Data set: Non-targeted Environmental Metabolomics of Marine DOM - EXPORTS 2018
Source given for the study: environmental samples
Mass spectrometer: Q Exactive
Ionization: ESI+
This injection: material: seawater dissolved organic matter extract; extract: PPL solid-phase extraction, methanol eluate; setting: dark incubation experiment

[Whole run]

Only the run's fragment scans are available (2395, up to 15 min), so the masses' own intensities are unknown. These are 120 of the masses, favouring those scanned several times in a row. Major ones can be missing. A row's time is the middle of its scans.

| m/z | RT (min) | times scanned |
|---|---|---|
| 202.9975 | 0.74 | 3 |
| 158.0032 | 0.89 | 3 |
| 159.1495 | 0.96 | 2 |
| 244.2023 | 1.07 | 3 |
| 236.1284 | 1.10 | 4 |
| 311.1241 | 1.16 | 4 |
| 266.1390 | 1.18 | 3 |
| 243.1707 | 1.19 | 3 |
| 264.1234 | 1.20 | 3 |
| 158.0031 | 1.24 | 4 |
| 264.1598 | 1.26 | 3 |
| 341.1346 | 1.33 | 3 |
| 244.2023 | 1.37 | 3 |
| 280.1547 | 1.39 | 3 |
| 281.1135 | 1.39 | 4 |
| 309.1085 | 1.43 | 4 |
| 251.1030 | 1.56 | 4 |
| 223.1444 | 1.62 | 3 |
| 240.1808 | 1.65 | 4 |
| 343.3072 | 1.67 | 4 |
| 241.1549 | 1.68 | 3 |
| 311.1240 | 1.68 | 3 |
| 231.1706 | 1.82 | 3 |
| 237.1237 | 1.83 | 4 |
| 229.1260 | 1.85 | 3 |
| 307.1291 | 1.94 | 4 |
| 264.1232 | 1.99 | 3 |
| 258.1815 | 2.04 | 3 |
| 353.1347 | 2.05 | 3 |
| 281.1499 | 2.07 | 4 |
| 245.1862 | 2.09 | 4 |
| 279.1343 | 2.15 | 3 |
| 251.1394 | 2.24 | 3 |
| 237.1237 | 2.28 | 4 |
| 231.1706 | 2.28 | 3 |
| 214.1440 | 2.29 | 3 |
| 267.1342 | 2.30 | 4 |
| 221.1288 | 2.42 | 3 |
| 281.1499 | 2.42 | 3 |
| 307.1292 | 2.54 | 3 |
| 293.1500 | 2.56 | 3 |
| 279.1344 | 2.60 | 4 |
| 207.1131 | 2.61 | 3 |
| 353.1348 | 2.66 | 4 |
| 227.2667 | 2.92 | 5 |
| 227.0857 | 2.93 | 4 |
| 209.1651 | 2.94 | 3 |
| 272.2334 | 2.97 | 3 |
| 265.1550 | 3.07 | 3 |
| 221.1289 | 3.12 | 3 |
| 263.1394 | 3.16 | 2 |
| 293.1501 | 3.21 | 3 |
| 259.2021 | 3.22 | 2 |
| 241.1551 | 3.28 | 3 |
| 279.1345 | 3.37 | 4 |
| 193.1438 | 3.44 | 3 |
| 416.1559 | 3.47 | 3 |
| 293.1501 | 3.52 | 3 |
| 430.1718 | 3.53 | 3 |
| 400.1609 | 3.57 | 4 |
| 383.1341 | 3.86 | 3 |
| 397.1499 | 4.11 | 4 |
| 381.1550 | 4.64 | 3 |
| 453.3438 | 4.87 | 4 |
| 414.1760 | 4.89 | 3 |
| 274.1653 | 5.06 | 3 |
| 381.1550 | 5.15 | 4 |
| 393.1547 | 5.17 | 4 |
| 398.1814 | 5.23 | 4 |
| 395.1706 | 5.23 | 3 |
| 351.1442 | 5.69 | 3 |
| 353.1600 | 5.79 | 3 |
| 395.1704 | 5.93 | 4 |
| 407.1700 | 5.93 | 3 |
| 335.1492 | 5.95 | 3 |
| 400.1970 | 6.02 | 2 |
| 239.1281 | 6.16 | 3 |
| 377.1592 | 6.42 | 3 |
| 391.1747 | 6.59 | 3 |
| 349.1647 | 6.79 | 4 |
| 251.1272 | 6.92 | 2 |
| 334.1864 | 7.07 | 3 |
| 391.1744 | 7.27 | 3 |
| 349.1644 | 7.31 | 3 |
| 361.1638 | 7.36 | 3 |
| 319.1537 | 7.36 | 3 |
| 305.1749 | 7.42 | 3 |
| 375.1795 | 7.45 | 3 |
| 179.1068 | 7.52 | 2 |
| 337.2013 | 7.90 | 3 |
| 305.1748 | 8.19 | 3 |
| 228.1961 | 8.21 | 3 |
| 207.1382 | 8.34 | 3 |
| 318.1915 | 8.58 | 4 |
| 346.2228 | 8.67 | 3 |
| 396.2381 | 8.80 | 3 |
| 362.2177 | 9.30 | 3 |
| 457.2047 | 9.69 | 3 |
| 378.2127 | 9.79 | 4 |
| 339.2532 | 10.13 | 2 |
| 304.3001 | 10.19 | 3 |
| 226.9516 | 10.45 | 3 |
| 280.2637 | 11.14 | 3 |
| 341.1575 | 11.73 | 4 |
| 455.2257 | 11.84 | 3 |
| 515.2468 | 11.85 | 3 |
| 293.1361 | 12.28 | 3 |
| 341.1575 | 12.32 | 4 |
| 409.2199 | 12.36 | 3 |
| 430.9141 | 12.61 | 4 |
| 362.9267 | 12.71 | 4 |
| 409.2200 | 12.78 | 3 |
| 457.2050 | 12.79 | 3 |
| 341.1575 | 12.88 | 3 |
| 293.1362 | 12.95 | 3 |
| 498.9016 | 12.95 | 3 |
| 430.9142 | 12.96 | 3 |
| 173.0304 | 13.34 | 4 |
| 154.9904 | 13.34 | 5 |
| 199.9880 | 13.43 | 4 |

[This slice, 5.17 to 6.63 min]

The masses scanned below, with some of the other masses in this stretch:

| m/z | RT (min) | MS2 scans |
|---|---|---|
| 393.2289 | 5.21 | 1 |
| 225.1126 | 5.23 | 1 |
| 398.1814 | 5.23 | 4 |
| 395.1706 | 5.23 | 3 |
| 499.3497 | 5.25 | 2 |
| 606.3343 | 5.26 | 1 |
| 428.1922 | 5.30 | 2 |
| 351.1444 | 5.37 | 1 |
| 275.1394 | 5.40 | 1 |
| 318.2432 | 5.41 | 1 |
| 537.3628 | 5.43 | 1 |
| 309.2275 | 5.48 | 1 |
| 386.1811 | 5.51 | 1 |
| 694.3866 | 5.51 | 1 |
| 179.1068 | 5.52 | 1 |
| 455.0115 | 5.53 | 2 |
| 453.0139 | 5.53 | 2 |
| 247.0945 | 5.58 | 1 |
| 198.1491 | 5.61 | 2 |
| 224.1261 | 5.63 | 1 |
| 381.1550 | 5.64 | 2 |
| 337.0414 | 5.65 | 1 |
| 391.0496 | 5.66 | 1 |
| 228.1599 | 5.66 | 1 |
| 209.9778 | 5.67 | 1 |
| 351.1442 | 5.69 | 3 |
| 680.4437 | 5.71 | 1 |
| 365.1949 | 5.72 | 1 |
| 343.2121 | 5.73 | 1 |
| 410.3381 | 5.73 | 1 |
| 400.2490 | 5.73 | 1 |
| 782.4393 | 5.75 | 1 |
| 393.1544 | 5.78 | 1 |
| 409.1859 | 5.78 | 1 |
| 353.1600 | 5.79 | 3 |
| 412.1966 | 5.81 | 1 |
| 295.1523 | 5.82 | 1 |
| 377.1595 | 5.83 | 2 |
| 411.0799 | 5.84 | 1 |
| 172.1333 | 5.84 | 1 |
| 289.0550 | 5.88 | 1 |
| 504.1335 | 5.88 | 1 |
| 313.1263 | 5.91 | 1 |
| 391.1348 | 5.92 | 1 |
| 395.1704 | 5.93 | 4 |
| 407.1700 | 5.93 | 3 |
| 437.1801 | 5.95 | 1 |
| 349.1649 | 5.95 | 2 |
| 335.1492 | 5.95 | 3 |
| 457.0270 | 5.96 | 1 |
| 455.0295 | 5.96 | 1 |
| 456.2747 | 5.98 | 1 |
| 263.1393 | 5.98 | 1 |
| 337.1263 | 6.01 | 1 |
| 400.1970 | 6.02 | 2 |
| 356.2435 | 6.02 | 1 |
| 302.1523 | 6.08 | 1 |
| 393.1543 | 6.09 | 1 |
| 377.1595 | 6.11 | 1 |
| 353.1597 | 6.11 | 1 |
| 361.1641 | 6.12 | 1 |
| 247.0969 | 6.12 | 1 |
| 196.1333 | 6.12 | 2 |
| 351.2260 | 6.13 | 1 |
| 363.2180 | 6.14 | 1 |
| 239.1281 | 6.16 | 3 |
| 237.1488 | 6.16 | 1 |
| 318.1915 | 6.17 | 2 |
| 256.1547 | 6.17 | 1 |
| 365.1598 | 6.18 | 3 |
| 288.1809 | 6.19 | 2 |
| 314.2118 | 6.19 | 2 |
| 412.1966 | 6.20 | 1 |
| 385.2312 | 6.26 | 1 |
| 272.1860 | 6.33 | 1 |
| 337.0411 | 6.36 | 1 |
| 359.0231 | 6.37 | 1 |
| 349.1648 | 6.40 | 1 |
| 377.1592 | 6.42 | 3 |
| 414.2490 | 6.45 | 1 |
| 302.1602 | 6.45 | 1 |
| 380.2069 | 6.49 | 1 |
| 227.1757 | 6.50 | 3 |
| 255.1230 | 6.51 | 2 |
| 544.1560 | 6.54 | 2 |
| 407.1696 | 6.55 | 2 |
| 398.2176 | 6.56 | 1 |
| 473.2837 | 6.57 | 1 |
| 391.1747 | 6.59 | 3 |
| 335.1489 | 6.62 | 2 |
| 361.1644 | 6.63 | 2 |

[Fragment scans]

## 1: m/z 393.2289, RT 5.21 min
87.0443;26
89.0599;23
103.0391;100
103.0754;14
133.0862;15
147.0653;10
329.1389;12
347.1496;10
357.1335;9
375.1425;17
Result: By mass alone: 147.0653 C6H11O4+, 133.0862 C6H13O3+, 103.0754 C5H11O2+, 103.0391 C4H7O3+, 89.0599 C4H9O2+, 87.0443 C4H7O2+. Often a marker: 133.0862 (polyethylene glycol unit), 89.0599 (polyethylene glycol unit); isomers are possible.

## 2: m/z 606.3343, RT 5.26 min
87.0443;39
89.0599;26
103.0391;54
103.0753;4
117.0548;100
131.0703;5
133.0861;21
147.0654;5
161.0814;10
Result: Likely COC(=O)COCCOCCOCCOCCOCCOCCOCCOCCOCCOCCOCC(=O)O (C25H48O15, [M+NH4]+). Estimated probability 0.71.
Peaks:
  161.0814 = C7H13O4+
  147.0654 = C6H11O4+
  133.0861 = C6H13O3+
  131.0703 = C6H11O3+
  117.0548 = C5H9O3+
  103.0753 = C5H11O2+
  103.0391 = C4H7O3+
  89.0599 = C4H9O2+
  87.0443 = C4H7O2+
Possible structures for C25H48O15 [M+NH4]+ (probability):
  71% COC(=O)COCCOCCOCCOCCOCCOCCOCCOCCOCCOCCOCC(=O)O
  29% none of these

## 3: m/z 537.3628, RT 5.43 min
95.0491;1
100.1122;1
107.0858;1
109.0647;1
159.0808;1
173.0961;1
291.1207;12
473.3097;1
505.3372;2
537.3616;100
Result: Neutral losses: CH4O to 505.3372. By mass alone: 107.0858 C8H11+, 95.0491 C6H7O+.

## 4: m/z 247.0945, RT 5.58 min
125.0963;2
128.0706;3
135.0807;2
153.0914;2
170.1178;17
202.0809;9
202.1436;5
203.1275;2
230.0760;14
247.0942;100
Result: Ion formula probably C12H16NaO4+.

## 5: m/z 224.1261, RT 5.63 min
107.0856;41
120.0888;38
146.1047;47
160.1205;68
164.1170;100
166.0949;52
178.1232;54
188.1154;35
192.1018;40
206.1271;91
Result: No confident match or formula.

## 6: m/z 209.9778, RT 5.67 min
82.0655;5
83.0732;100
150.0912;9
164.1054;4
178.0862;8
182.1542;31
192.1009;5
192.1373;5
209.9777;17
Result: Not annotated.

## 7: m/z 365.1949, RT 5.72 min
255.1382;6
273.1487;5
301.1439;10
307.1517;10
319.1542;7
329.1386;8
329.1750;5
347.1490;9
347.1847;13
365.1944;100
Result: Ion formula probably C20H29O6+. This scan alone may not settle the call. Estimated probability 0.73.
Peaks:
  365.1944 = precursor
  329.1750 = C20H25O4+
  319.1542 = C18H23O5+
  301.1439 = C18H21O4+
  273.1487 = C17H21O3+
  255.1382 = C17H19O2+

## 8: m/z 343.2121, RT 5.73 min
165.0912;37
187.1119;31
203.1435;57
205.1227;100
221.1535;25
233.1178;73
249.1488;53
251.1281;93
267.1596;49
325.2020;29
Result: Ion formula probably C18H31O6+. Estimated probability 0.81.
Peaks:
  325.2020 = C18H29O5+
  267.1596 = C15H23O4+
  249.1488 = C15H21O3+
  221.1535 = C14H21O2+
  187.1119 = C13H15O+
  165.0912 = C10H13O2+

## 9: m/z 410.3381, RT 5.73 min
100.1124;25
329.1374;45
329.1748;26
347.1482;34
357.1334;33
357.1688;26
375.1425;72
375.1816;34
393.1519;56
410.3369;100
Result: Ion formula probably C23H44N3O3+. This scan alone may not settle the call. Some main peaks are unassigned, so the spectrum may be mixed.

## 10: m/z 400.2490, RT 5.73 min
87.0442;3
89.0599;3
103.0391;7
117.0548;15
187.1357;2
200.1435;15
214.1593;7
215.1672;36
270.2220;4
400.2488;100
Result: Ion formula probably C24H34NO4+. Estimated probability 0.77.
Peaks:
  400.2488 = precursor
  270.2220 = C19H28N+
  215.1672 = C15H21N+•
  214.1593 = C15H20N+
  200.1435 = C14H18N+
  117.0548 = C5H9O3+
  103.0391 = C4H7O3+
  87.0442 = C4H7O2+

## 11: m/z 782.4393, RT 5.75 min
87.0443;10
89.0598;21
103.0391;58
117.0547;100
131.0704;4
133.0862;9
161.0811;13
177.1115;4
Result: Tentatively COC(=O)COCCOCCOCCOCCOCCOCCOCCOCCOCCOCCOCCOCCOCCOCCOCC(=O)O (C33H64O19, [M+NH4]+). Estimated probability 0.66. Class: Carboxylic acids and derivatives.
Peaks:
  177.1115 = C8H17O4+
  161.0811 = C7H13O4+
  133.0862 = C6H13O3+
  131.0704 = C6H11O3+
  117.0547 = C5H9O3+
  103.0391 = C4H7O3+
  89.0598 = C4H9O2+
  87.0443 = C4H7O2+
Possible structures for C33H64O19 [M+NH4]+ (probability):
  66% COC(=O)COCCOCCOCCOCCOCCOCCOCCOCCOCCOCCOCCOCCOCCOCCOCC(=O)O
  34% none of these

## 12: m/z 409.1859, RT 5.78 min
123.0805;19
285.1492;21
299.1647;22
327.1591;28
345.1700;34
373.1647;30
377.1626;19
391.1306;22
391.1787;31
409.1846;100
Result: C21H29O8+; most likely C21H28O8 as [M+H]+. No structure assigned. Estimated probability 0.90.
Peaks:
  409.1846 = precursor
  373.1647 = C21H25O6+
  345.1700 = C20H25O5+
  327.1591 = C20H23O4+
  299.1647 = C19H23O3+
  285.1492 = C18H21O3+

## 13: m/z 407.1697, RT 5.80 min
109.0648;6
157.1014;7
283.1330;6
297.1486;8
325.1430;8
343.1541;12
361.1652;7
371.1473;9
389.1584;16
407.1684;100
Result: C21H27O8+; most likely C21H26O8 as [M+H]+. No structure assigned. Estimated probability 0.82.
Peaks:
  407.1684 = precursor
  361.1652 = C20H25O6+
  343.1541 = C20H23O5+
  325.1430 = C20H21O4+
  297.1486 = C19H21O3+
  283.1330 = C18H19O3+
  157.1014 = C12H13+
  109.0648 = C7H9O+

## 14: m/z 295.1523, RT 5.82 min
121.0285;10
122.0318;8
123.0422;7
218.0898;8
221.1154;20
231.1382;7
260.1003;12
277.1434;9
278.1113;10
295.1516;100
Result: C14H24NaO5+; most likely C14H24O5 as [M+Na]+. No structure assigned. This scan alone may not settle the call. Estimated probability 0.71.
Peaks:
  295.1516 = precursor
  221.1154 = C11H18NaO3+
  123.0422 = C5H8NaO2+
  121.0285 = C7H5O2+

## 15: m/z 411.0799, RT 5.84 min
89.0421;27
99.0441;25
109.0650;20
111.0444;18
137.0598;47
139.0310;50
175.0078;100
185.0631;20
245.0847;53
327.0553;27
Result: By mass alone: 137.0598 C8H9O2+, 111.0444 C6H7O2+, 109.0650 C7H9O+, 99.0441 C5H7O2+.

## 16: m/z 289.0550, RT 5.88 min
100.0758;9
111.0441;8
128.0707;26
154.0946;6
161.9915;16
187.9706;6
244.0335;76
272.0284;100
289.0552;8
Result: Ion formula probably C11H18BrN2O2+. Estimated probability 0.63.
Peaks:
  289.0552 = precursor
  272.0284 = C11H15BrNO2+
  244.0335 = C10H15BrNO+
  187.9706 = C6H7BrNO+
  161.9915 = C5H9BrN+
  128.0707 = C6H10NO2+
  111.0441 = C6H7O2+
  100.0758 = C5H10NO+

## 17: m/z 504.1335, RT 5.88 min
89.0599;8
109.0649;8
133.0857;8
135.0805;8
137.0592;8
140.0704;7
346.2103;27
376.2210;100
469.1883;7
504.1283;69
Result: By mass alone: 140.0704 C7H10NO2+, 135.0805 C9H11O+, 133.0857 C6H13O3+, 109.0649 C7H9O+, 89.0599 C4H9O2+.

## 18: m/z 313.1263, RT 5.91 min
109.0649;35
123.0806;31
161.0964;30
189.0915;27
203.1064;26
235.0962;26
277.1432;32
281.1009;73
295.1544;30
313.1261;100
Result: Neutral losses: CH4O to 281.1009. By mass alone: 109.0649 C7H9O+.

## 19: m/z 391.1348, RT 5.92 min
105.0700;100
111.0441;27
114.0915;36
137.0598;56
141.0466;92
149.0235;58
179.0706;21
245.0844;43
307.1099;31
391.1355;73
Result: By mass alone: 137.0598 C8H9O2+, 114.0915 C6H12NO+, 111.0441 C6H7O2+, 105.0700 C8H9+.

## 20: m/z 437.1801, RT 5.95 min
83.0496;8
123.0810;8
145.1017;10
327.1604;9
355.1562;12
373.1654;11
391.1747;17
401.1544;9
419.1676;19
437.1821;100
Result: C22H29O9+; most likely C22H28O9 as [M+H]+. No structure assigned. Estimated probability 0.84.
Peaks:
  437.1821 = precursor
  391.1747 = C21H27O7+
  373.1654 = C21H25O6+
  327.1604 = C20H23O4+
  145.1017 = C11H13+
  83.0496 = C5H7O+

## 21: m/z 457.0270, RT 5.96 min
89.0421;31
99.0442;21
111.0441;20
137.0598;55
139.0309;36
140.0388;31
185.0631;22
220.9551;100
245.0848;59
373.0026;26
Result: By mass alone: 137.0598 C8H9O2+, 111.0441 C6H7O2+, 99.0442 C5H7O2+.

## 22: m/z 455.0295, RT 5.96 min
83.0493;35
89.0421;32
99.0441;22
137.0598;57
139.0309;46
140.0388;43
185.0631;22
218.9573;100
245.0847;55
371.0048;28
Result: By mass alone: 137.0598 C8H9O2+, 99.0441 C5H7O2+, 83.0493 C5H7O+.

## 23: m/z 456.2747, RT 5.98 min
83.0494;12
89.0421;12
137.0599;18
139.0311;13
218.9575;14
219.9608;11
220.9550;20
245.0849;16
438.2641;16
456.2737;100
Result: Ion formula probably C27H38NO5+.

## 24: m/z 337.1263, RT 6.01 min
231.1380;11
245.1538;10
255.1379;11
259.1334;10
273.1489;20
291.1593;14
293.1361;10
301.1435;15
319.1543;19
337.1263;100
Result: Reads as calcium adduct ion (CaC15H25N2O2S+). Estimated probability 0.61.

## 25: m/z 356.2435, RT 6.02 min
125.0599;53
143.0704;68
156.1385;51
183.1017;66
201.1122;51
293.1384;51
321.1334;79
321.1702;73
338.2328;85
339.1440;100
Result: Neutral losses: H2O to 338.2328. By mass alone: 156.1385 C9H18NO+, 143.0704 C7H11O3+, 125.0599 C7H9O2+.

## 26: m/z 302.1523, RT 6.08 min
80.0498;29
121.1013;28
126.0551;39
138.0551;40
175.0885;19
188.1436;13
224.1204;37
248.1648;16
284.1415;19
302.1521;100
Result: Formula candidates: C14H25NO4P+ 0.67; C15H25ClNO3+ 0.10. The first would be C14H24NO4P as [M+H]+. Under C14H25NO4P+: peaks explained: 284.1415 C14H23NO3P+, 188.1436 C13H18N+, 121.1013 C9H13+, 80.0498 C5H6N+. Neutral losses: H2O to 284.1415.

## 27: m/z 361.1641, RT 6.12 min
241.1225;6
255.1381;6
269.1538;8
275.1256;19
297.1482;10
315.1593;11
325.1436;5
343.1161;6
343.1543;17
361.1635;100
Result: The ion is C20H25O6+. Possibly formed in the source. Estimated probability 0.93.
Peaks:
  361.1635 = precursor
  343.1543 = C20H23O5+
  325.1436 = C20H21O4+
  315.1593 = C19H23O4+
  297.1482 = C19H21O3+
  269.1538 = C18H21O2+
  255.1381 = C17H19O2+
  241.1225 = C16H17O2+

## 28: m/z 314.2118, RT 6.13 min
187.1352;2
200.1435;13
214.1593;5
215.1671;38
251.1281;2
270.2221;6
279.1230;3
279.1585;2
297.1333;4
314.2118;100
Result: C20H28NO2+; most likely C20H27NO2 as [M+H]+. No structure assigned. Estimated probability 0.72.
Peaks:
  314.2118 = precursor
  270.2221 = C19H28N+
  215.1671 = C15H21N+•
  214.1593 = C15H20N+
  200.1435 = C14H18N+

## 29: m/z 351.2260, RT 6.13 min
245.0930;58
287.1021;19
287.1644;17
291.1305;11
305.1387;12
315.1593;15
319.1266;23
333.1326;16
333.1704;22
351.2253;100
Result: The ion is C17H32N2NaO4+. This ion alone may not settle the call.

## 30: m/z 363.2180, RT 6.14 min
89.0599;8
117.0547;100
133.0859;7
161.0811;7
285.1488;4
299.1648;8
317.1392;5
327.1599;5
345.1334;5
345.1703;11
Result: By mass alone: 161.0811 C7H13O4+, 133.0859 C6H13O3+, 117.0547 C5H9O3+, 89.0599 C4H9O2+.

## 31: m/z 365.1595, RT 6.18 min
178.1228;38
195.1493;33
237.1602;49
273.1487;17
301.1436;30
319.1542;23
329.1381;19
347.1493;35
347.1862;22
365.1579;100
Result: C19H25O7+; most likely C19H24O7 as [M+H]+. No structure assigned. Estimated probability 0.72.
Peaks:
  365.1579 = precursor
  347.1493 = C19H23O6+
  329.1381 = C19H21O5+
  319.1542 = C18H23O5+
  301.1436 = C18H21O4+
  273.1487 = C17H21O3+

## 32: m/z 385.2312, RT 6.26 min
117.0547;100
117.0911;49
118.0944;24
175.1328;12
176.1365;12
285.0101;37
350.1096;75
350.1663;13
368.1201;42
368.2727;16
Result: By mass alone: 117.0911 C6H13O2+, 117.0547 C5H9O3+.

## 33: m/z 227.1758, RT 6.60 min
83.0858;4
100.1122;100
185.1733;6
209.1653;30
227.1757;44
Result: The ion is C12H23N2O2+. Estimated probability 1.00.
Peaks:
  227.1757 = precursor
  209.1653 = C12H21N2O+
  100.1122 = C6H14N+
  83.0858 = C6H11+

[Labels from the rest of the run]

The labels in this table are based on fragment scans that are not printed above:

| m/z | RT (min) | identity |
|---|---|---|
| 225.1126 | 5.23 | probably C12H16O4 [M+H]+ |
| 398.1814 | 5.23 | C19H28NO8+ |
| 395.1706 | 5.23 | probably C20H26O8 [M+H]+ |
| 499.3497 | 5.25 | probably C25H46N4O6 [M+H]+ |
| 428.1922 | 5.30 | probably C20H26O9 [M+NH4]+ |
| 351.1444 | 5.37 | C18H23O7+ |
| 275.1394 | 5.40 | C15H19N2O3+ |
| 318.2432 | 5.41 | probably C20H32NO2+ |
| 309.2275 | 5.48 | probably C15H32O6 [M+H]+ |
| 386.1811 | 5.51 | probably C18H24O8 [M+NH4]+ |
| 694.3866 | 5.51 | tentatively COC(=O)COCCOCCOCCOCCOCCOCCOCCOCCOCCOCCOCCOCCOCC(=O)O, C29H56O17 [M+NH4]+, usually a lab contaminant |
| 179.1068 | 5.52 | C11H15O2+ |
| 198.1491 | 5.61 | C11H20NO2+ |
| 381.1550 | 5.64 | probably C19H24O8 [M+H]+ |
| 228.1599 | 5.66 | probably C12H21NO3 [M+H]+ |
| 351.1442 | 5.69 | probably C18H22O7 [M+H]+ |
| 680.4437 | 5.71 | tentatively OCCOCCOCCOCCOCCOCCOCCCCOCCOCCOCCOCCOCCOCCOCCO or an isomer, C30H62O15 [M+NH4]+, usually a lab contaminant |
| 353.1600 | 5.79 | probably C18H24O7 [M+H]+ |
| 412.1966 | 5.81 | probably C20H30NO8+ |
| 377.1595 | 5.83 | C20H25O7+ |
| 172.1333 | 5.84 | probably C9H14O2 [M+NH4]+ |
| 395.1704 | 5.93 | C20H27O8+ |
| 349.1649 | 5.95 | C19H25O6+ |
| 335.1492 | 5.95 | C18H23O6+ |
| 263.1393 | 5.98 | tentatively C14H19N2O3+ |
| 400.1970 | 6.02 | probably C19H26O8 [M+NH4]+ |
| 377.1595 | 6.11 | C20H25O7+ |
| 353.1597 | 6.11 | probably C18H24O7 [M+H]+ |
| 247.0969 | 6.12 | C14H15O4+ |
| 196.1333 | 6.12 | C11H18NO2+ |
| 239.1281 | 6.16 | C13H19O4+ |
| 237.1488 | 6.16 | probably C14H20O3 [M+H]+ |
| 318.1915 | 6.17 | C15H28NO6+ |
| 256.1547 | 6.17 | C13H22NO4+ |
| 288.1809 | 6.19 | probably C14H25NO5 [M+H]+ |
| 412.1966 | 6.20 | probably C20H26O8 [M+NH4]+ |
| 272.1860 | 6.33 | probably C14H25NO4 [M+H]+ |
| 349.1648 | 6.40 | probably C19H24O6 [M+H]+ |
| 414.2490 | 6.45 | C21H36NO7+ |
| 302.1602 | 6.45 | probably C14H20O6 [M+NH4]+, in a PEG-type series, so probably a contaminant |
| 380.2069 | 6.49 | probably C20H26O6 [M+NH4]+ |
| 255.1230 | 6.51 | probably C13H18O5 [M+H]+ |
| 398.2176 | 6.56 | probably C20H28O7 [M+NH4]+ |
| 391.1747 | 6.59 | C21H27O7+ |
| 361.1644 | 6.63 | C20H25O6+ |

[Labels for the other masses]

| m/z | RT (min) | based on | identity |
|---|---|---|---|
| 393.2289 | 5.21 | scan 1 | unassigned |
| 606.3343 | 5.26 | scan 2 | likely COC(=O)COCCOCCOCCOCCOCCOCCOCCOCCOCCOCCOCC(=O)O, C25H48O15 [M+NH4]+, usually a lab contaminant |
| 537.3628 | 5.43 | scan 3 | unassigned |
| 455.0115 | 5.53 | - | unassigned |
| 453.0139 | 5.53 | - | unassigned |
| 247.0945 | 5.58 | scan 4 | tentatively C12H16NaO4+ |
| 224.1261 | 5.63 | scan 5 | unassigned |
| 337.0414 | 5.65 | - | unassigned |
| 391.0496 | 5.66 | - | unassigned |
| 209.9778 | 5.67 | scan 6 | unassigned |
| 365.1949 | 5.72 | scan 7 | tentatively C20H29O6+ |
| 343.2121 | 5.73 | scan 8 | tentatively C18H31O6+ |
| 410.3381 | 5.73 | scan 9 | tentatively C23H44N3O3+ (the spectrum may be mixed) |
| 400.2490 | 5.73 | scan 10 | tentatively C24H34NO4+ |
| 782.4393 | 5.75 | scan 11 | tentatively COC(=O)COCCOCCOCCOCCOCCOCCOCCOCCOCCOCCOCCOCCOCCOCCOCC(=O)O, C33H64O19 [M+NH4]+, usually a lab contaminant |
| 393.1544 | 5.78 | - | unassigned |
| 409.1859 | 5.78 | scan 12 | probably C21H28O8 [M+H]+ |
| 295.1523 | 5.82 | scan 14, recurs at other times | probably C14H24O5 [M+Na]+ (perhaps background, or a peak's tail) |
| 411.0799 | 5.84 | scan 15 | unassigned |
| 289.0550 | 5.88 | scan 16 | tentatively C11H18BrN2O2+ |
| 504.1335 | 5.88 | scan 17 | unassigned |
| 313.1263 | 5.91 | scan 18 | unassigned |
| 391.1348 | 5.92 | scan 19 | unassigned |
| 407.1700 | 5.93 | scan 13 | probably C21H26O8 [M+H]+ |
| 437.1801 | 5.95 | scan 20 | probably C22H28O9 [M+H]+ |
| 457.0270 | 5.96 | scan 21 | unassigned |
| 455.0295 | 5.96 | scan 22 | unassigned |
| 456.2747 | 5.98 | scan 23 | tentatively C27H38NO5+ |
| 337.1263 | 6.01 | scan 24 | probably a calcium adduct ion |
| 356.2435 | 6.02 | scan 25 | unassigned |
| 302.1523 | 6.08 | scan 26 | unassigned |
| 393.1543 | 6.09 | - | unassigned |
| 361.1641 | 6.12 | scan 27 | probably C20H25O6+ |
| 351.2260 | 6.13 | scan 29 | probably C17H32N2NaO4+ |
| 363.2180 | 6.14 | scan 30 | unassigned |
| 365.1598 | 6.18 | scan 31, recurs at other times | probably C19H24O7 [M+H]+ (perhaps background, or a peak's tail) |
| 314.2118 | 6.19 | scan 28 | probably C20H27NO2 [M+H]+ |
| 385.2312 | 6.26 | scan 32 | unassigned |
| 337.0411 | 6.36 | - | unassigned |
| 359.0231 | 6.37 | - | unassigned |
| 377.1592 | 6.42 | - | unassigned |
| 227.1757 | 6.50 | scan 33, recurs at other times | C12H23N2O2+ (perhaps background, or a peak's tail) |
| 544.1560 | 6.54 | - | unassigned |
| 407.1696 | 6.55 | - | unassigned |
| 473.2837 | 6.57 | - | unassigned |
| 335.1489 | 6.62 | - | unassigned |